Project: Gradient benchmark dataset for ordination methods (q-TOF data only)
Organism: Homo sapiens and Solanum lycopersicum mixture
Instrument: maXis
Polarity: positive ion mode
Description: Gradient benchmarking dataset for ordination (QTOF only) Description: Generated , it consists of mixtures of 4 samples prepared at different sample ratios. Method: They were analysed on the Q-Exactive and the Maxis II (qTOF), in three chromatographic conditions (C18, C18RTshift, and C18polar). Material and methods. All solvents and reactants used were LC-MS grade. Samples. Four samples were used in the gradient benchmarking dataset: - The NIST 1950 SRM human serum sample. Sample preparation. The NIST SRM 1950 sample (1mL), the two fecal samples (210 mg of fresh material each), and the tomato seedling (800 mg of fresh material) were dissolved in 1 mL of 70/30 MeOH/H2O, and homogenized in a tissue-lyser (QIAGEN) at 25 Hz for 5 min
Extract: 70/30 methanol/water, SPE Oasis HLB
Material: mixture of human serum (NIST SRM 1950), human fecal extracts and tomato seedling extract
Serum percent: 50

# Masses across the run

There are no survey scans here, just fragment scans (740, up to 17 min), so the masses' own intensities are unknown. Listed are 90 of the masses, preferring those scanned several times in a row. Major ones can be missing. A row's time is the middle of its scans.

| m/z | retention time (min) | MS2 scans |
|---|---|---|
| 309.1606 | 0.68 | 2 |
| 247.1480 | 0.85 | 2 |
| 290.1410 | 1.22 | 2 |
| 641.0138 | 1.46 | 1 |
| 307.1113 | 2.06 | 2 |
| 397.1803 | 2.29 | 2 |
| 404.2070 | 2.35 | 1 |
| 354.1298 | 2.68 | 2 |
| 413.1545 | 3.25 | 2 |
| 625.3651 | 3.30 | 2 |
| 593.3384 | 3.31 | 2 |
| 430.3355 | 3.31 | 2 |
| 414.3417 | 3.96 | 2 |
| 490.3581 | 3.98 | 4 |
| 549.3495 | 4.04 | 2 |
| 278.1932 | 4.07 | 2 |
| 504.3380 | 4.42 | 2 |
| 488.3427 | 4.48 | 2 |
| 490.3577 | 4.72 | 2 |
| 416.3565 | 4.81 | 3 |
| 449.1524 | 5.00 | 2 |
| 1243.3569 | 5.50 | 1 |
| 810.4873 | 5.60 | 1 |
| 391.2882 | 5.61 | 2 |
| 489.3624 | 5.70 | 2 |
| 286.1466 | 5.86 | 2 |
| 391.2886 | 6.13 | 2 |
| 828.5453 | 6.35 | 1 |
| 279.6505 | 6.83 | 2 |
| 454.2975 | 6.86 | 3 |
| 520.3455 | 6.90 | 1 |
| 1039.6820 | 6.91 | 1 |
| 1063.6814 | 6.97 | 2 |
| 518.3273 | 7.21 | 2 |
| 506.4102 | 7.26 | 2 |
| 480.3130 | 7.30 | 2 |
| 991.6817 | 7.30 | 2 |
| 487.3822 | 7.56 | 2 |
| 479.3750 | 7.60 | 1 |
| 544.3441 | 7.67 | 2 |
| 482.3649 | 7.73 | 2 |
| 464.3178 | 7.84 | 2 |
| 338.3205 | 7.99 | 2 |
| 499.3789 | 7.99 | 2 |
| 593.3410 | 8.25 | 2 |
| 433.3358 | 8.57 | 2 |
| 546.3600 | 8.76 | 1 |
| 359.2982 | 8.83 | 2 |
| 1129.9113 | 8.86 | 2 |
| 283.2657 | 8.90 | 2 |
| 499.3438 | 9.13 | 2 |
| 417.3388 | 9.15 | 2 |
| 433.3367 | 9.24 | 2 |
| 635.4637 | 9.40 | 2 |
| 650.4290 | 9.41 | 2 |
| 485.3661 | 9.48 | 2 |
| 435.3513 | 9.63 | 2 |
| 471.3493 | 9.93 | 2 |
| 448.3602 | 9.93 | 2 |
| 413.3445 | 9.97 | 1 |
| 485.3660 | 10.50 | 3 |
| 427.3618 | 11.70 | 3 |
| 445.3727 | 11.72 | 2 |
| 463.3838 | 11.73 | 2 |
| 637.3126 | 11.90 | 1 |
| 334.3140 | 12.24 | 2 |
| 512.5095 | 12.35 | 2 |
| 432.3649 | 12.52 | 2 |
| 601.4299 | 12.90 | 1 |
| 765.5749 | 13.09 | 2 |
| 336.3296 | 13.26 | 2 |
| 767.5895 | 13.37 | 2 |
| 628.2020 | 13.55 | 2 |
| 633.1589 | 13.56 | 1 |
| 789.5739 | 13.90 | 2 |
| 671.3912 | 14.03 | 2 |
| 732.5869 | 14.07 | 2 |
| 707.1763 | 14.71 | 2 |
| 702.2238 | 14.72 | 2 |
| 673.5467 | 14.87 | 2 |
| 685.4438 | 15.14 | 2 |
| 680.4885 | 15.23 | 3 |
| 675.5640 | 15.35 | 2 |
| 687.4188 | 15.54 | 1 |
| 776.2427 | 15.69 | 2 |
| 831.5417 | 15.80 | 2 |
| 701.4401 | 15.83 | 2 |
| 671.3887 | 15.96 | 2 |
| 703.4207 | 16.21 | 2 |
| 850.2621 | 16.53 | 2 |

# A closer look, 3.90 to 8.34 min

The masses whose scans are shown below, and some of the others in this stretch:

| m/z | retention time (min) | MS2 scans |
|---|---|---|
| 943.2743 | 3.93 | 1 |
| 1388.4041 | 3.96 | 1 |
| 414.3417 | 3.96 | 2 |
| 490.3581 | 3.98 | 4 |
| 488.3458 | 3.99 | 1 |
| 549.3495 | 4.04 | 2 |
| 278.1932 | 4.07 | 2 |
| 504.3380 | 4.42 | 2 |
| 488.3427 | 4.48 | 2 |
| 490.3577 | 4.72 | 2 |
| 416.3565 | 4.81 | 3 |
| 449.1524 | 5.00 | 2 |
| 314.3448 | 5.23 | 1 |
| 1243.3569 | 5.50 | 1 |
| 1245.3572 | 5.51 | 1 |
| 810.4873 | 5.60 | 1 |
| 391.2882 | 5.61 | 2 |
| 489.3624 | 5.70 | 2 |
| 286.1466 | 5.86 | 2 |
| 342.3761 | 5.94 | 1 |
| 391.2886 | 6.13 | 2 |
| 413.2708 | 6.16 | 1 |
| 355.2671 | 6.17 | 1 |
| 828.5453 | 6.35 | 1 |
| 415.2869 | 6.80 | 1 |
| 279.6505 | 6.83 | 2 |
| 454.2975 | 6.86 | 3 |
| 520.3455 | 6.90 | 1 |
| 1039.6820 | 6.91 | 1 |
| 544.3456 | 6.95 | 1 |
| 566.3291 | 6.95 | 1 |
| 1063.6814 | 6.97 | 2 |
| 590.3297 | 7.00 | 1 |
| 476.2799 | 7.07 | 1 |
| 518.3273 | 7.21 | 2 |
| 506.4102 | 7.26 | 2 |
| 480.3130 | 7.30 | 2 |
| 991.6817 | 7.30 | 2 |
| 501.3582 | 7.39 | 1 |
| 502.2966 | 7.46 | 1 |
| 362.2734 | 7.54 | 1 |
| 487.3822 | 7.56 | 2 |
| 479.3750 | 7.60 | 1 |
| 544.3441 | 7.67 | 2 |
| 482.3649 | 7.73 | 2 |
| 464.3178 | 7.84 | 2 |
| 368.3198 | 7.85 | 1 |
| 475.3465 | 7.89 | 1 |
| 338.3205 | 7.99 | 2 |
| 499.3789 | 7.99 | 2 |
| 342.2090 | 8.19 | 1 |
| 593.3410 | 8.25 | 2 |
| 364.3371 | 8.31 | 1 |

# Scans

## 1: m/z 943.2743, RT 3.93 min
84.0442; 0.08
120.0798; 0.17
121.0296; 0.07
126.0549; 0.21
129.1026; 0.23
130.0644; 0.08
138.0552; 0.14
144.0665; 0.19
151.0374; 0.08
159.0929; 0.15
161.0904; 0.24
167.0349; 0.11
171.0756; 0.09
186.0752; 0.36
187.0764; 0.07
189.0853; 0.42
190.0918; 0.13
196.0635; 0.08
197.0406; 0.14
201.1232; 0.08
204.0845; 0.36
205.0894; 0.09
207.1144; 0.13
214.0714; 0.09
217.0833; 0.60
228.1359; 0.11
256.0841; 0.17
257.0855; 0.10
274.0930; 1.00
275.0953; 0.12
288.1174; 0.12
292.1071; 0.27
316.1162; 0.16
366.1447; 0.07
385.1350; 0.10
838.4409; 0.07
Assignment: By mass alone: 171.0756 C7H11N2O3+, 138.0552 C7H8NO2+, 130.0644 C9H8N+, 129.1026 C6H13N2O+, 126.0549 C6H8NO2+, 84.0442 C4H6NO+.

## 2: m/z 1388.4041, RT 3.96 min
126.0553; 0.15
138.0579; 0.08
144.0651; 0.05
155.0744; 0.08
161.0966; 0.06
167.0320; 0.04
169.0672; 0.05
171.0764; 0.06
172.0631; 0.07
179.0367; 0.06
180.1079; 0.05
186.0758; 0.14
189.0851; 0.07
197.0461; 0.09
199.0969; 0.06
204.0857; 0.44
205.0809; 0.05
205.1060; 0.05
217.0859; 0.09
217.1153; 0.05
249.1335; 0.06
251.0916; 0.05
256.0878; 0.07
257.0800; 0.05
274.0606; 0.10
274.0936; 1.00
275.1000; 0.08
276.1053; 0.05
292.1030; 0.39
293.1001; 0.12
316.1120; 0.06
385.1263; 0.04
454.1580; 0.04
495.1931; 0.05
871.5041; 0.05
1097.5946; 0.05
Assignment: By mass alone: 171.0764 C7H11N2O3+, 126.0553 C6H8NO2+.

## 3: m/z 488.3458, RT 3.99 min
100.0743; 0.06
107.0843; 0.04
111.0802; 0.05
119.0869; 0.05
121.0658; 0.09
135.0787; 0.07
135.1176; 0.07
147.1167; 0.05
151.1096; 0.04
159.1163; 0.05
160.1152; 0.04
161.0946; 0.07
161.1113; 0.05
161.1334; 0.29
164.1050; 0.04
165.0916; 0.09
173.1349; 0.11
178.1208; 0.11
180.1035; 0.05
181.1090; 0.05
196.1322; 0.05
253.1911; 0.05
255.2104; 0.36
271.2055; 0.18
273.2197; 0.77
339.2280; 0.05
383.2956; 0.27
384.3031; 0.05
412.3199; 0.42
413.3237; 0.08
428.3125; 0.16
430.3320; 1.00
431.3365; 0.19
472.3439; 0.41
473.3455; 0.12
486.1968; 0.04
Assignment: By mass alone: 159.1163 C12H15+, 147.1167 C11H15+.

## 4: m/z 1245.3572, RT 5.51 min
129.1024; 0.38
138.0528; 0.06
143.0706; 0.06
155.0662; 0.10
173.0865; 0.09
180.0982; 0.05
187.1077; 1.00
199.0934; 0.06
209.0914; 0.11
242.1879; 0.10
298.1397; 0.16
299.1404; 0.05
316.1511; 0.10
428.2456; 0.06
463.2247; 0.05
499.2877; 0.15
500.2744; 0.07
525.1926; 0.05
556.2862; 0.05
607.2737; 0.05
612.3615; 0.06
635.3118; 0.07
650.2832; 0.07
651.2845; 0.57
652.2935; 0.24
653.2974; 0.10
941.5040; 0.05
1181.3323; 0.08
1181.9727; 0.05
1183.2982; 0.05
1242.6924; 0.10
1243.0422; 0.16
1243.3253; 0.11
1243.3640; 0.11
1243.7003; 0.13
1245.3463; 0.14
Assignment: By mass alone: 143.0706 C7H11O3+, 129.1024 C6H13N2O+.

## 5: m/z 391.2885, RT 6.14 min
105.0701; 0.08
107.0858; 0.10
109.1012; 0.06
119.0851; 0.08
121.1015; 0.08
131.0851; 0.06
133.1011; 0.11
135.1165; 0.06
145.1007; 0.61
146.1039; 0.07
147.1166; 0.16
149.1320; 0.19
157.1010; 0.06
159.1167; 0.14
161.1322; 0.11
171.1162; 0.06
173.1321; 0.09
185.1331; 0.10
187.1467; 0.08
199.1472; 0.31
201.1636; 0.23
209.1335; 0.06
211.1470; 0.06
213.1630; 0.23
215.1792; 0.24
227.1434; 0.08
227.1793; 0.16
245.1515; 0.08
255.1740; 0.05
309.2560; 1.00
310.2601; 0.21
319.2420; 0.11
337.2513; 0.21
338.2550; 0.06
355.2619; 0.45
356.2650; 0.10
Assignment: [M+H]+ of C24H38O4; probably 12-Ketolithocholic acid, CC(CCC(=O)O)C1CCC2C3CCC4CC(O)CCC4(C)C3CC(=O)C12C or a near isomer. Confidence 0.88. Class: Steroids and steroid derivatives.
Peaks: 355.2619 C24H35O2+ (loss of 2 H2O) | 337.2513 C24H33O+ (loss of 3 H2O) | 319.2420 C24H31+ | 309.2560 C23H33+ | 227.1793 C17H23+ | 215.1792 C16H23+ | 213.1630 C16H21+ | 211.1470 C16H19+ | 201.1636 C15H21+ | 199.1472 C15H19+ | 187.1467 C14H19+ | 185.1331 C14H17+ | 173.1321 C13H17+ | 171.1162 C13H15+ | 161.1322 C12H17+ | 159.1167 C12H15+ | 157.1010 C12H13+ | 149.1320 C11H17+ | 147.1166 C11H15+ | 145.1007 C11H13+ | 135.1165 C10H15+ | 133.1011 C10H13+ | 131.0851 C10H11+ | 121.1015 C9H13+ | 119.0851 C9H11+ | 109.1012 C8H13+ | 107.0858 C8H11+ | 105.0701 C8H9+
Possible structures for C24H38O4 [M+H]+ (probability): 12-Ketolithocholic acid, CC(CCC(=O)O)C1CCC2C3CCC4CC(O)CCC4(C)C3CC(=O)C12C, p=42% | CC(CC(O)C(=O)O)C1CCC2C3CCC4CCCCC4(C)C3CC(=O)C12C, p=5% | 7beta-Hydroxy-12-oxo-5beta-cholan-24-oic Acid, CC(CCC(=O)O)C1CCC2C3C(O)CC4CCCCC4(C)C3CC(=O)C12C, p=4% | other, p=49%

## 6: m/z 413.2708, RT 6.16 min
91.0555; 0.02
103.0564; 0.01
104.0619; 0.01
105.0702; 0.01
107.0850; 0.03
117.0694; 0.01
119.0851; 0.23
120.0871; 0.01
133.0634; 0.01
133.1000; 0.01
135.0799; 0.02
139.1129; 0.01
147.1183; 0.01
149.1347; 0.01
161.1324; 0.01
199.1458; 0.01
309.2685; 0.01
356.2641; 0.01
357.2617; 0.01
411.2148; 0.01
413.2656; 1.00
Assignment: Comes out with scan 5, and the two masses fit one molecule, C24H38O4, as [M+H]+ there and [M+Na]+ here. Without that clue: Tentatively 7alpha-hydroxy-3-oxo-5beta-cholan-24-oate, CC(CCC(=O)O)C1CCC2C3C(O)CC4CC(=O)CCC4(C)C3CCC12C or a related isomer (C24H38O4, [M+Na]+). Confidence 0.54.
Peaks: 413.2656 C24H38NaO4+ (precursor) | 135.0799 C9H11O+ | 119.0851 C9H11+ | 117.0694 C9H9+ | 107.0850 C8H11+
Possible structures for C24H38O4 [M+Na]+ (probability): 7alpha-hydroxy-3-oxo-5beta-cholan-24-oate, CC(CCC(=O)O)C1CCC2C3C(O)CC4CC(=O)CCC4(C)C3CCC12C, p=25% | CC(CCC(=O)O)C1CCC2C3CC(=O)C4CC(O)CCC4(C)C3CCC12C, p=17% | Apocholic acid, CC(CCC(=O)O)C1CCC2=C3CCC4CC(O)CCC4(C)C3CC(O)C21C, p=13% | 3beta-Hydroxy-11-oxo-5beta-cholan-24-oic Acid, CC(CCC(=O)O)C1CCC2C3CCC4CC(O)CCC4(C)C3C(=O)CC12C, p=7% | other, p=38%

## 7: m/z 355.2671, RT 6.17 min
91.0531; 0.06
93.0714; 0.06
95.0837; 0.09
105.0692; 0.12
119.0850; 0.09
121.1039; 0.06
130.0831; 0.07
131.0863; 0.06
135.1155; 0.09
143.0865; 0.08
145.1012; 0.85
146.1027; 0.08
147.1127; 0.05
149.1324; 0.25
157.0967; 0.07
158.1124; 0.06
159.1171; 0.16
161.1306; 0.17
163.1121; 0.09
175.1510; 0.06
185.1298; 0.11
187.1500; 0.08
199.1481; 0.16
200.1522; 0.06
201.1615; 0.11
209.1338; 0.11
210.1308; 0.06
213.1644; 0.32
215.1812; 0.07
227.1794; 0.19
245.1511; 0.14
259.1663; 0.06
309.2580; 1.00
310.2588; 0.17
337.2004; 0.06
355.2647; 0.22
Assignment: Appears at about the same time as scan 5, and the two masses fit one molecule, C24H38O4, as [M+H]+ there and [M+H-2H2O]+ here. The ion is then C24H35O2+.
Peaks: 355.2647 C24H35O2+ (precursor) | 309.2580 C23H33+ (loss of CH2O2) | 227.1794 C17H23+ | 199.1481 C15H19+ | 163.1121 C11H15O+ | 159.1171 C12H15+ | 149.1324 C11H17+ | 145.1012 C11H13+ | 119.0850 C9H11+ | 105.0692 C8H9+ | 91.0531 C7H7+

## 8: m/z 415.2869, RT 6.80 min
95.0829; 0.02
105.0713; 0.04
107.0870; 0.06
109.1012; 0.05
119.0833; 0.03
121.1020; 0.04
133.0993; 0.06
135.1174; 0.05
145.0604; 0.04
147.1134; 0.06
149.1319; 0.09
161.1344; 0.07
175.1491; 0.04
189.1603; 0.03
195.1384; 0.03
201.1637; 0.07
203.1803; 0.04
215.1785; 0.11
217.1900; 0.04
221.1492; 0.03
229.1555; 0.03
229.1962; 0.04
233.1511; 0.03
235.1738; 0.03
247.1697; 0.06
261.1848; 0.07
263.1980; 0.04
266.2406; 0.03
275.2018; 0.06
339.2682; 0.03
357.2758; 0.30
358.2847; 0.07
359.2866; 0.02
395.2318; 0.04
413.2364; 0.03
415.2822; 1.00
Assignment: [M+Na]+ of C24H40O4: ChenoDeoxyCholic acid, CC(CCC(=O)O)C1CCC2C3C(O)CC4CC(O)CCC4(C)C3CCC12C, or an isomer much like it. Confidence 0.92.
Peaks: 415.2822 C24H40NaO4+ (precursor) | 357.2758 C22H38NaO2+ (loss of C2H2O2) | 339.2682 C24H35O+ | 263.1980 C15H28NaO2+ | 261.1848 C17H25O2+ | 247.1697 C16H23O2+ | 233.1511 C13H22NaO2+ | 229.1555 C14H22NaO+ | 215.1785 C16H23+ | 201.1637 C15H21+ | 195.1384 C12H19O2+ | 149.1319 C11H17+ | 135.1174 C10H15+ | 109.1012 C8H13+

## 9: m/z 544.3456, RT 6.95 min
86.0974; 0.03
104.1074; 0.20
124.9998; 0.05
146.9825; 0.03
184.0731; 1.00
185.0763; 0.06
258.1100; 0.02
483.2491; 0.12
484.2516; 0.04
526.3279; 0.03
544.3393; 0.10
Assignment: The ion is C28H51NO7P+. Confidence 1.00.
Peaks: 544.3393 C28H51NO7P+ (precursor) | 184.0731 C5H15NO4P+ | 124.9998 C2H6O4P+ | 104.1074 C5H14NO+

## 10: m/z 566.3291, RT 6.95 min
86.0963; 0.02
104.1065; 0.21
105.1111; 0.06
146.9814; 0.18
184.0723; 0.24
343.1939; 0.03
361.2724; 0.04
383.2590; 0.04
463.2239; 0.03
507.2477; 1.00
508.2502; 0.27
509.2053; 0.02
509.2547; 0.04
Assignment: Probably LPC 20:4, C28H50NO7P, as [M+Na]+. Confidence 0.85.
Peaks: 507.2477 C25H41NaO7P+ (loss of C3H9N) | 146.9814 C2H5NaO4P+ | 104.1065 C5H14NO+

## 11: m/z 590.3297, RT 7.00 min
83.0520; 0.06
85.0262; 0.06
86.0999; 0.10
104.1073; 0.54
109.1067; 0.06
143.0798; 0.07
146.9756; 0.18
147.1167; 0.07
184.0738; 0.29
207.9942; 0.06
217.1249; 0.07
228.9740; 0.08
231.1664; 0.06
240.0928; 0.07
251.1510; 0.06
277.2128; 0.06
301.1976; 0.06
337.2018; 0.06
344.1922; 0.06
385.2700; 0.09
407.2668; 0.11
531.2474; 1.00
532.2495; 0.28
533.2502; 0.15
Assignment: A weak lead: LPC 22:6, C30H50NO7P, [M+Na]+. This scan alone may not settle the call. Confidence 0.52.
Peaks: 531.2474 C27H41NaO7P+ (loss of C3H9N) | 407.2668 C22H41NaO3P+ | 277.2128 C16H30NaO2+ | 147.1167 C11H15+ | 104.1073 C5H14NO+ | 85.0262 C2H6NaO2+

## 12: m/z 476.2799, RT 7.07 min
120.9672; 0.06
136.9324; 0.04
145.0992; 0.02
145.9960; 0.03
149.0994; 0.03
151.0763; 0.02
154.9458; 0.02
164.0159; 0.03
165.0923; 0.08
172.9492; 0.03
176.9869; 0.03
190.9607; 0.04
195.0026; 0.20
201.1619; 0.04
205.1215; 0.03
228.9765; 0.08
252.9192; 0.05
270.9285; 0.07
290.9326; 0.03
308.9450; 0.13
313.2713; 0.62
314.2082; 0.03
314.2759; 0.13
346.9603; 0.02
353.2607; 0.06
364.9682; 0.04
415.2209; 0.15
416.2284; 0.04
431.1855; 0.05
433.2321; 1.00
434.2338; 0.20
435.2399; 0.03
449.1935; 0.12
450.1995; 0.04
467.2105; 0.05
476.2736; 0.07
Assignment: Lipid LPE 16:0 (C21H44NO7P, [M+Na]+); chains and positions are not fixed. Confidence 0.91.
Peaks: 476.2736 C21H44NNaO7P+ (precursor) | 433.2321 C19H39NaO7P+ (loss of C2H5N) | 415.2209 C19H37NaO6P+ (loss of C2H7NO) | 195.0026 C3H9NaO6P+

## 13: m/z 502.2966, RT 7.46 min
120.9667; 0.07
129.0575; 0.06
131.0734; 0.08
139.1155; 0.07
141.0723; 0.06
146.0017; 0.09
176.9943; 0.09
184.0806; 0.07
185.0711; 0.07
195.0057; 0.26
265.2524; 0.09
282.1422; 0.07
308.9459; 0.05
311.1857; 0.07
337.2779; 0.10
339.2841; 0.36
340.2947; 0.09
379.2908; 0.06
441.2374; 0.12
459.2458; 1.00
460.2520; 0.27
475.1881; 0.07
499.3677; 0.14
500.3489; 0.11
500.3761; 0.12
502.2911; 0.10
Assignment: C23H46NNaO7P+; most likely C23H46NO7P as [M+Na]+. No structure assigned. Confidence 0.94. Class: Glycerophospholipids.
Peaks: 502.2911 C23H46NNaO7P+ (precursor) | 459.2458 C21H41NaO7P+ (loss of C2H5N) | 441.2374 C21H39NaO6P+ (loss of C2H7NO) | 265.2524 C18H33O+

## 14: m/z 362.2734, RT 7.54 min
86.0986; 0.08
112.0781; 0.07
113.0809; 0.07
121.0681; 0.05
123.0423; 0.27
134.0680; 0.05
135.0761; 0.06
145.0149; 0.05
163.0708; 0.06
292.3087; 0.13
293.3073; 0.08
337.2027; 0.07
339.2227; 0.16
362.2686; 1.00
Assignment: Ion formula probably C22H36NO3+. This scan alone may not settle the call.

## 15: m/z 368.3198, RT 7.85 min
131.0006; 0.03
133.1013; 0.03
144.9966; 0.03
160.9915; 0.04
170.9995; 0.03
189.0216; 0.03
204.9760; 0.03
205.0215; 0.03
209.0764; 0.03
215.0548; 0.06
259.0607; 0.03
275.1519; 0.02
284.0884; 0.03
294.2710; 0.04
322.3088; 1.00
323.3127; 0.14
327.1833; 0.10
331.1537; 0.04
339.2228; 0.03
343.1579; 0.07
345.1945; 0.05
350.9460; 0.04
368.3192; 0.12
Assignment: The ion is C22H42NO3+. Confidence 0.91.
Peaks: 368.3192 C22H42NO3+ (precursor) | 322.3088 C21H40NO+ (loss of CH2O2)

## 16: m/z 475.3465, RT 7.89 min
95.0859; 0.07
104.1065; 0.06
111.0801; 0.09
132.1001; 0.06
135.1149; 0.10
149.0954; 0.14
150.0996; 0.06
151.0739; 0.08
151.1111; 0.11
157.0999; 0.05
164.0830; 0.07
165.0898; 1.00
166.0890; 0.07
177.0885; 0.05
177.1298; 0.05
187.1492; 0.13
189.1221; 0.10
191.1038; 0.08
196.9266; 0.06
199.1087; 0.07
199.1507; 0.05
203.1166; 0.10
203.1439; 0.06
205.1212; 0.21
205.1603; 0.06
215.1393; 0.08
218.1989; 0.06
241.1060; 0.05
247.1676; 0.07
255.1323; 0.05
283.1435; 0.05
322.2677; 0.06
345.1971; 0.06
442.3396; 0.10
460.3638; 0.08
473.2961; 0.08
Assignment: The ion is C29H47O5+. Confidence 0.93.
Peaks: 241.1060 C12H17O5+ | 205.1212 C13H17O2+ | 165.0898 C10H13O2+ | 157.0999 C12H13+ | 151.1111 C10H15O+ | 149.0954 C10H13O+ | 111.0801 C7H11O+ | 95.0859 C7H11+

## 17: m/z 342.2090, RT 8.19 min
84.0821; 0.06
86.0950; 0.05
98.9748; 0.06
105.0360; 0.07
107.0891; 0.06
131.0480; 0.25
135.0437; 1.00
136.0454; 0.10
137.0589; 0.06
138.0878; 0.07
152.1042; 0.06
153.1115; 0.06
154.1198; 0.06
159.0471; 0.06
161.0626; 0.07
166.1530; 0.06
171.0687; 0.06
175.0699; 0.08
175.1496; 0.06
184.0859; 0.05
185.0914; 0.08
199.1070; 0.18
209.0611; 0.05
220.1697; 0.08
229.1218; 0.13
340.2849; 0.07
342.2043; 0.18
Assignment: The ion is C21H28NO3+. Confidence 0.99. Class: Benzodioxoles.
Peaks: 342.2043 C21H28NO3+ (precursor) | 229.1218 C15H17O2+ | 220.1697 C14H22NO+ | 137.0589 C8H9O2+ | 135.0437 C8H7O2+ | 131.0480 C9H7O+

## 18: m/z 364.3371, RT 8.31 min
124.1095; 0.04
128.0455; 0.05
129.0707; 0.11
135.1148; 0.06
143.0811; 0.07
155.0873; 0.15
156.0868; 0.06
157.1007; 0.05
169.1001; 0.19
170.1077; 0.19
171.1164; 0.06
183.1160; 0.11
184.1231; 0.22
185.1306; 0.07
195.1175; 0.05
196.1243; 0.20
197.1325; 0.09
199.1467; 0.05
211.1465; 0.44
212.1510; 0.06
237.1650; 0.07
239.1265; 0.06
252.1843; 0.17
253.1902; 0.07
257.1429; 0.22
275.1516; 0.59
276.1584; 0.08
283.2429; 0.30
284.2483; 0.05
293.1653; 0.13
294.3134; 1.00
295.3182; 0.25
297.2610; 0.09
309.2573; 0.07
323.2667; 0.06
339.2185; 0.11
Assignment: By mass alone: 157.1007 C12H13+, 143.0811 C6H11N2O2+.

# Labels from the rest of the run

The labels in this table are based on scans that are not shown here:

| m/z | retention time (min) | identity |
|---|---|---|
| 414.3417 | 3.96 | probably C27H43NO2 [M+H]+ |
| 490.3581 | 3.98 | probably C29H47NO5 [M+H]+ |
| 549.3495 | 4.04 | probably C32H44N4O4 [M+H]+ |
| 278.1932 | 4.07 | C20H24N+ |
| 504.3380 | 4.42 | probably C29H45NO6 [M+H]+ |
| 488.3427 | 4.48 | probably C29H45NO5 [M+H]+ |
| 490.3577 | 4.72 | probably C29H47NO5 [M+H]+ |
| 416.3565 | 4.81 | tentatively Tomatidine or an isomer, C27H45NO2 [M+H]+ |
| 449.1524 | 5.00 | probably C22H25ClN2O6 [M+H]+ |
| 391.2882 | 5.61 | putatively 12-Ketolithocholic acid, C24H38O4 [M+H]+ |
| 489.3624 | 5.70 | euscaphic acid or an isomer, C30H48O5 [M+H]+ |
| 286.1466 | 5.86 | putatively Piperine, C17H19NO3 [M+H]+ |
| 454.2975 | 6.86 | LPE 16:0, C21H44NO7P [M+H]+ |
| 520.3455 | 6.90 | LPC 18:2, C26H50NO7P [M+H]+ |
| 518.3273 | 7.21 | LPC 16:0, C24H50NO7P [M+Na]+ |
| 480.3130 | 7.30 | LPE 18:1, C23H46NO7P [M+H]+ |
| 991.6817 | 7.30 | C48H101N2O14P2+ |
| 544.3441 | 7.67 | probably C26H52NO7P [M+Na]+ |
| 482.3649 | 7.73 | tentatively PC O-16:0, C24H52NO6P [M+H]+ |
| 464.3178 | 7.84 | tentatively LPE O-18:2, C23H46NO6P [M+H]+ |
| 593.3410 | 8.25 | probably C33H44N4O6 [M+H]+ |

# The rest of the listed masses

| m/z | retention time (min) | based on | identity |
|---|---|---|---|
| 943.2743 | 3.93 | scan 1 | unlabelled |
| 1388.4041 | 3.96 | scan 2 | unlabelled |
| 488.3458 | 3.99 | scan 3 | unlabelled |
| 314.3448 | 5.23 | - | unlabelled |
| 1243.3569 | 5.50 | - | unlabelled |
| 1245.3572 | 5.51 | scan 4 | unlabelled |
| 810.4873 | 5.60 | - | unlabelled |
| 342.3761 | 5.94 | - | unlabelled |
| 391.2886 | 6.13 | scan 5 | likely 12-Ketolithocholic acid or an isomer, C24H38O4 [M+H]+ |
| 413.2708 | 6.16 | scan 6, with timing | tentatively 7alpha-hydroxy-3-oxo-5beta-cholan-24-oate or an isomer, C24H38O4 [M+Na]+, though it may just be [M+Na]+ of the molecule that gives 391.2886 (likely 12-Ketolithocholic acid or an isomer) |
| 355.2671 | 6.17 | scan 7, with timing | probably [M+H-2H2O]+ of the molecule that gives 391.2886 (likely 12-Ketolithocholic acid or an isomer) |
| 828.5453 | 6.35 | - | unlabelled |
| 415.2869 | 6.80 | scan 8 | ChenoDeoxyCholic acid or an isomer, C24H40O4 [M+Na]+ |
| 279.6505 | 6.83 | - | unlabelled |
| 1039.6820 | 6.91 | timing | probably [2M+H]+ of the molecule that gives 520.3455 (LPC 18:2) |
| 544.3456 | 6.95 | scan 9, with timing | probably [M+H]+ of the molecule that gives 566.3291 (likely LPC 20:4) |
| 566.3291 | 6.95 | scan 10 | likely LPC 20:4, C28H50NO7P [M+Na]+ |
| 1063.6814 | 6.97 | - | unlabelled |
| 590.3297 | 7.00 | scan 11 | tentatively LPC 22:6, C30H50NO7P [M+Na]+ |
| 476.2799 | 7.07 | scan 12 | LPE 16:0, C21H44NO7P [M+Na]+ |
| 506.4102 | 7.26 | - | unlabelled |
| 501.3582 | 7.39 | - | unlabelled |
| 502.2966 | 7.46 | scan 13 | probably C23H46NO7P [M+Na]+ |
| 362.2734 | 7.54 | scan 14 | tentatively C22H36NO3+ |
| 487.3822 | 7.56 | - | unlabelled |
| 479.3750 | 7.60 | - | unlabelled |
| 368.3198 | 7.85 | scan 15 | C22H42NO3+ |
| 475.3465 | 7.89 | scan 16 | C29H47O5+ |
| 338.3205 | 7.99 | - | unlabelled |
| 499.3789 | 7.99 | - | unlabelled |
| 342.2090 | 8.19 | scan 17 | C21H28NO3+ |
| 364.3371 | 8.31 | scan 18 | unlabelled |

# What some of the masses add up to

- At 6.13 min, 2 masses probably come from one molecule, likely 12-Ketolithocholic acid or an isomer (C24H38O4): 391.2886 [M+H]+ and 355.2671 [M+H-2H2O]+.
- At 6.90 min, 2 masses probably come from one molecule, LPC 18:2 (C26H50NO7P): 520.3455 [M+H]+ and 1039.6820 [2M+H]+.
- At 6.95 min, 2 masses probably come from one molecule, likely LPC 20:4 (C28H50NO7P): 566.3291 [M+Na]+ and 544.3456 [M+H]+.